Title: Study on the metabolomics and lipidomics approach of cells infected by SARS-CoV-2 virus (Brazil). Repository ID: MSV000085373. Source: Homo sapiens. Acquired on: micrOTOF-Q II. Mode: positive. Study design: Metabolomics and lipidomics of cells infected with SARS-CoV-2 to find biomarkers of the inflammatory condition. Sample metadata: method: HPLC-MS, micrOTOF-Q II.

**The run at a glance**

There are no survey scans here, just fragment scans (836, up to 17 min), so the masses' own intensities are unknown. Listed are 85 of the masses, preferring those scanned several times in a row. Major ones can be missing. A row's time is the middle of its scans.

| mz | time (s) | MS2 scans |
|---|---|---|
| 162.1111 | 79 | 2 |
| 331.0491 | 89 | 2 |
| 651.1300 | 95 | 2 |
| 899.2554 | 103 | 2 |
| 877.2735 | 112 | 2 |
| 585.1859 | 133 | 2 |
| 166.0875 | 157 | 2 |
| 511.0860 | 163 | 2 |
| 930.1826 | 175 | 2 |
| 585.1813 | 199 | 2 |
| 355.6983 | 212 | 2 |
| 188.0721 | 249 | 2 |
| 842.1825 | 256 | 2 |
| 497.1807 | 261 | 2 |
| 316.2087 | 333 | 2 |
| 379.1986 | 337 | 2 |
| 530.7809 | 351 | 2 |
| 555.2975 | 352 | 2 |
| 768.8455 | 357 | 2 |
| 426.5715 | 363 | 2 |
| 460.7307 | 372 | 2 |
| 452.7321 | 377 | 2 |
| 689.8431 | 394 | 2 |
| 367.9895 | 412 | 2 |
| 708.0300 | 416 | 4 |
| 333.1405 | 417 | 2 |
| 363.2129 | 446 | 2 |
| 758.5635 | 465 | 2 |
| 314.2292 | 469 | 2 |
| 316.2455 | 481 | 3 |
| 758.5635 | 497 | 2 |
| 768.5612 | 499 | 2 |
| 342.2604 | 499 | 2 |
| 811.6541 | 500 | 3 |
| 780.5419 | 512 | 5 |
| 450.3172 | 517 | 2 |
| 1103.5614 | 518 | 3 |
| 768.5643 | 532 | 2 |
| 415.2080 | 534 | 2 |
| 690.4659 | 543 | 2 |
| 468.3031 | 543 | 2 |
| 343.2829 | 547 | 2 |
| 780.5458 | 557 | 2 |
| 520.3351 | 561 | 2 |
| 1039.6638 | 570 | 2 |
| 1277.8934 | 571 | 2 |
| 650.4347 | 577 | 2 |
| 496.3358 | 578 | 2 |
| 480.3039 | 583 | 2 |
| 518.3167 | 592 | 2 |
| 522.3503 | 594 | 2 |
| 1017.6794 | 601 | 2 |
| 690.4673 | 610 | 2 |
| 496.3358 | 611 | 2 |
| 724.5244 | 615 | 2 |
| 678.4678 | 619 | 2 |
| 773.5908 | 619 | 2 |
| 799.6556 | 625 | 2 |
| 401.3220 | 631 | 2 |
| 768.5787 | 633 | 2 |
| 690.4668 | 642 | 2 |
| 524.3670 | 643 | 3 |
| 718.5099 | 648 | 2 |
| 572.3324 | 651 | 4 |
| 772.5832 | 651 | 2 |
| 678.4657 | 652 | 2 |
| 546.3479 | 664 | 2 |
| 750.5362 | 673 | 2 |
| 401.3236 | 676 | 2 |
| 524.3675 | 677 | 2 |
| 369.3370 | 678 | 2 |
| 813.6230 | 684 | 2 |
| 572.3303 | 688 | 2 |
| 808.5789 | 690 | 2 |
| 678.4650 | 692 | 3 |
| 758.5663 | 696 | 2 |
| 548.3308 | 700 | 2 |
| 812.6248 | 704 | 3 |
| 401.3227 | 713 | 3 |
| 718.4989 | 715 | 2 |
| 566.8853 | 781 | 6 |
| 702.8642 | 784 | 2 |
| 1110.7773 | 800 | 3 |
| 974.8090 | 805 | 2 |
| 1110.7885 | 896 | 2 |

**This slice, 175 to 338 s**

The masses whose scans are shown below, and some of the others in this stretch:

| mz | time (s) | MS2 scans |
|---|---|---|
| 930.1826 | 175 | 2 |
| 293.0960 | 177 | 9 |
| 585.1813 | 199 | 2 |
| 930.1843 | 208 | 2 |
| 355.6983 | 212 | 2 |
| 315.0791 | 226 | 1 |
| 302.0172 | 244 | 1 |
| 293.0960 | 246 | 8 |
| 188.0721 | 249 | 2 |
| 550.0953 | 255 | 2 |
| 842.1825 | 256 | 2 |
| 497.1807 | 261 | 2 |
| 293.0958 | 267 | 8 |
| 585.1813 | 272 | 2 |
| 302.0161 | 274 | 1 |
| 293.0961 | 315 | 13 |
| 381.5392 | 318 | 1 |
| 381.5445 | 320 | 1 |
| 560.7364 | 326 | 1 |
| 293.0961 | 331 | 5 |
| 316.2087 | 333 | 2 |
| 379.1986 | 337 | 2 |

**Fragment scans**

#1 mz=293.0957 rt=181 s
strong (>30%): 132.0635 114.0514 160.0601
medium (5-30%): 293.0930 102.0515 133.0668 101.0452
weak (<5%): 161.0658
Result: Composition C10H17N2O8+; not identified further. This scan alone may not settle the call.

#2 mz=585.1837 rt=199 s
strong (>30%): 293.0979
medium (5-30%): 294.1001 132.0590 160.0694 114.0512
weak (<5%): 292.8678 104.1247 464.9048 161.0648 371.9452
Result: Tentatively EDTA, O=C(O)CN(CCN(CC(=O)O)CC(=O)O)CC(=O)O (C10H16N2O8, [2M+H]+). This ion alone may not settle the call. (p = 0.67).
Fragment ions:
m/z 293.0979 C10H17N2O8+

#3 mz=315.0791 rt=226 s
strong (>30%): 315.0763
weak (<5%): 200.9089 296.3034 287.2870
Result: Composition C10H16N2NaO8+; not identified further. This ion alone may not settle the call.

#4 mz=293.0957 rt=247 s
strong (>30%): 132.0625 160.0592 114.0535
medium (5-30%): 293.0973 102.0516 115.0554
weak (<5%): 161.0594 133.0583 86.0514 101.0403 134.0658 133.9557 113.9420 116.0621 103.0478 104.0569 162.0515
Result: Composition C10H17N2O8+; not identified further. This scan alone may not settle the call.

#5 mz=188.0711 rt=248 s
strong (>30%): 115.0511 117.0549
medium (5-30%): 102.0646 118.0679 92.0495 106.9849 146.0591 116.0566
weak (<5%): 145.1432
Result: Small ions: 92.0495 C6H6N+. Formula: undetermined. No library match.

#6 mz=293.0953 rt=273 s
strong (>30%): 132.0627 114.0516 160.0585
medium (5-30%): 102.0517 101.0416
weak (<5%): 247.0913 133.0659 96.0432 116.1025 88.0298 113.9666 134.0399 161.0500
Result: Composition C10H17N2O8+; not identified further. This scan alone may not settle the call.

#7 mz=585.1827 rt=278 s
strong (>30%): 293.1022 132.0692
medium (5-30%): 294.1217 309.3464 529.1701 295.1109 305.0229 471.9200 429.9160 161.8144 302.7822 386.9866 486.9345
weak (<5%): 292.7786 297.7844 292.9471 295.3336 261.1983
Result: Likely EDTA, O=C(O)CN(CCN(CC(=O)O)CC(=O)O)CC(=O)O (C10H16N2O8, [2M+H]+). This ion alone may not settle the call. (p = 0.74).
Fragment ions:
m/z 294.1217 C17H16N3O2+
m/z 295.1109 C10H19N2O8+
m/z 305.0229 C9H9N2O10+
m/z 386.9866 C7H7N4O15+

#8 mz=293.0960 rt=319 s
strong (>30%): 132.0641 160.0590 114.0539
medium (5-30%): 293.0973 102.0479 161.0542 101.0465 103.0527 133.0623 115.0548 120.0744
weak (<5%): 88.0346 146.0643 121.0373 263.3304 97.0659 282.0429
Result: [M+H]+ of C10H16N2O8; probably EDTA, O=C(O)CN(CCN(CC(=O)O)CC(=O)O)CC(=O)O or a near isomer. (p = 0.86). Likely class: Carboxylic acids and derivatives.
Candidates for C10H16N2O8 [M+H]+, with the chance of each:
EDTA, O=C(O)CN(CCN(CC(=O)O)CC(=O)O)CC(=O)O (0.39)
CC(=O)ON(CCN(CC(=O)O)CC(=O)O)CC(=O)O (0.05)
O=CC(O)N(CCN(CC(=O)O)CC(=O)O)CC(=O)O (0.05)
other (0.51)
Fragment ions:
m/z 103.0527 C8H7+
m/z 114.0539 C5H8NO2+
m/z 132.0641 C5H10NO3+
m/z 160.0590 C6H10NO4+
m/z 161.0542 C5H9N2O4+
m/z 293.0973 precursor

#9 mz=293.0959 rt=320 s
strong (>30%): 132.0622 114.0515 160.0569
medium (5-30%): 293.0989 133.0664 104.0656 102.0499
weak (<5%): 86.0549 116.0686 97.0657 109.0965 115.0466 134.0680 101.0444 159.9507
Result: Composition C10H17N2O8+; not identified further. This scan alone may not settle the call.

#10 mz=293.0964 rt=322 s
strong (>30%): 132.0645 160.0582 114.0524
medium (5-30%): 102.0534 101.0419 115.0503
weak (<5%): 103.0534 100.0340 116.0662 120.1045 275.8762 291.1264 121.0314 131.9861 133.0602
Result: Likely EDTA, O=C(O)CN(CCN(CC(=O)O)CC(=O)O)CC(=O)O (C10H16N2O8, [M+H]+). This scan alone may not settle the call. (p = 0.70).
Candidates for C10H16N2O8 [M+H]+, with the chance of each:
EDTA, O=C(O)CN(CCN(CC(=O)O)CC(=O)O)CC(=O)O (0.70)
O=COCN(CCN(CC(=O)O)CC(=O)O)CC(=O)O (0.04)
O=CC(O)N(CCN(CC(=O)O)CC(=O)O)CC(=O)O (0.04)
other (0.22)
Fragment ions:
m/z 102.0534 C4H8NO2+
m/z 103.0534 C8H7+
m/z 115.0503 C4H7N2O2+
m/z 132.0645 C5H10NO3+

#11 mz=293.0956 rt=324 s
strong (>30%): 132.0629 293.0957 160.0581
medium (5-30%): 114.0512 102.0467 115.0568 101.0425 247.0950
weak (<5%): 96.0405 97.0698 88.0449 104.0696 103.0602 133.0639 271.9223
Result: Composition C10H17N2O8+; not identified further. This scan alone may not settle the call.

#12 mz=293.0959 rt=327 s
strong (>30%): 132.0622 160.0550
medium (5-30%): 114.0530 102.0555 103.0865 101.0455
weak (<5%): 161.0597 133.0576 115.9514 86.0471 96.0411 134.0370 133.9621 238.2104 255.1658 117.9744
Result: Composition C10H17N2O8+; not identified further. This scan alone may not settle the call.

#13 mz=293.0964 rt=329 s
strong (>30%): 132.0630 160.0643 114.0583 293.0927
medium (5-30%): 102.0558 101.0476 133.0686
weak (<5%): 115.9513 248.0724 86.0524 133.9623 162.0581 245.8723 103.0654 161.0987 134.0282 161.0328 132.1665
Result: Composition C10H17N2O8+; not identified further. This scan alone may not settle the call.

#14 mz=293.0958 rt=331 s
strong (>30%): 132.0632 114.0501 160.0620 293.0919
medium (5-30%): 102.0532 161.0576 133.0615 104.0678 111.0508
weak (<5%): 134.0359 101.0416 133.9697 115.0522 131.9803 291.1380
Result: Composition C10H17N2O8+; not identified further. This scan alone may not settle the call.

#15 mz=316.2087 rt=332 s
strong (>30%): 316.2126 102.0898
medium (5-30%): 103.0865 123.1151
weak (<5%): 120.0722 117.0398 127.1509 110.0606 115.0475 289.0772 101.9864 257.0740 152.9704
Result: Ion C16H30NO5+, likely [M+H]+ of C16H29NO5; structure open. This scan alone may not settle the call. (p = 0.85).
Candidates for C16H29NO5 [M+H]+, with the chance of each:
COC(=O)CCC(=O)OCCN1C(C)(C)CC(O)CC1(C)C (0.09)
CC1(C)CC(OC(=O)CCCC(=O)O)CC(C)(C)N1CCO (in silico) (0.03)
other (0.88)
Fragment ions:
m/z 102.0898 C5H12NO+
m/z 123.1151 C9H15+
m/z 316.2126 precursor

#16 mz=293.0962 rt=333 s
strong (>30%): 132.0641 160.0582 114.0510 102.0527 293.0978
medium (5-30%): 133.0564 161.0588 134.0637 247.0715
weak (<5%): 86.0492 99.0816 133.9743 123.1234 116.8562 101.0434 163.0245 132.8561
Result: Composition C10H17N2O8+; not identified further. This scan alone may not settle the call.

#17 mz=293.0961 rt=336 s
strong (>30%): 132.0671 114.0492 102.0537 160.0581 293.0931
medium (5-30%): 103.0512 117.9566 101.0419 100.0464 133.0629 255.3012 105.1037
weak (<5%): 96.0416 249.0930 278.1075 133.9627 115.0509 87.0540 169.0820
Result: Likely EDTA, O=C(O)CN(CCN(CC(=O)O)CC(=O)O)CC(=O)O (C10H16N2O8, [M+H]+). (p = 0.80). Likely class: Carboxylic acids and derivatives. This scan alone may not settle the call.
Candidates for C10H16N2O8 [M+H]+, with the chance of each:
EDTA, O=C(O)CN(CCN(CC(=O)O)CC(=O)O)CC(=O)O (0.80)
other (0.20)
Fragment ions:
m/z 102.0537 C4H8NO2+
m/z 132.0671 C8H8N2+•
m/z 133.0629 C9H9O+
m/z 293.0931 precursor

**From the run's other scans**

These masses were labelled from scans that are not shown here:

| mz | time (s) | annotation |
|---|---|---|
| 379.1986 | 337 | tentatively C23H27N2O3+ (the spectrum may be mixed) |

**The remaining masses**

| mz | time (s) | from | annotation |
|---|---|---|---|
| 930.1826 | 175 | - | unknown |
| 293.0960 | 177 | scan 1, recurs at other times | probably C10H17N2O8+ (perhaps background, or a peak's tail) |
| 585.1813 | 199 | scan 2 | tentatively EDTA, C10H16N2O8 [2M+H]+, usually a lab contaminant |
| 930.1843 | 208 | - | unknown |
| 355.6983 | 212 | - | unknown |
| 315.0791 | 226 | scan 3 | probably C10H16N2NaO8+ |
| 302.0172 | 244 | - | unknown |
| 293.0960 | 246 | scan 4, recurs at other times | probably C10H17N2O8+ (perhaps background, or a peak's tail) |
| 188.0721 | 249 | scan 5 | unknown |
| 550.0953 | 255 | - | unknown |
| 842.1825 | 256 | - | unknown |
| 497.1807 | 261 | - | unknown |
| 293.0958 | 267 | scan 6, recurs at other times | probably C10H17N2O8+ (perhaps background, or a peak's tail) |
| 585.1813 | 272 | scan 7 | likely EDTA, C10H16N2O8 [2M+H]+, usually a lab contaminant |
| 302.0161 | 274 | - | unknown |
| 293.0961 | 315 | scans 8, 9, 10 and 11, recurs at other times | likely EDTA or an isomer, C10H16N2O8 [M+H]+, usually a lab contaminant (perhaps background, or a peak's tail) |
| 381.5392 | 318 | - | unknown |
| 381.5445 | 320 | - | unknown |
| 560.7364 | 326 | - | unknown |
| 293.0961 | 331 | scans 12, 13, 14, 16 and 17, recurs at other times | likely EDTA, C10H16N2O8 [M+H]+, usually a lab contaminant (perhaps background, or a peak's tail) |
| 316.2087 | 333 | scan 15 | probably C16H29NO5 [M+H]+ |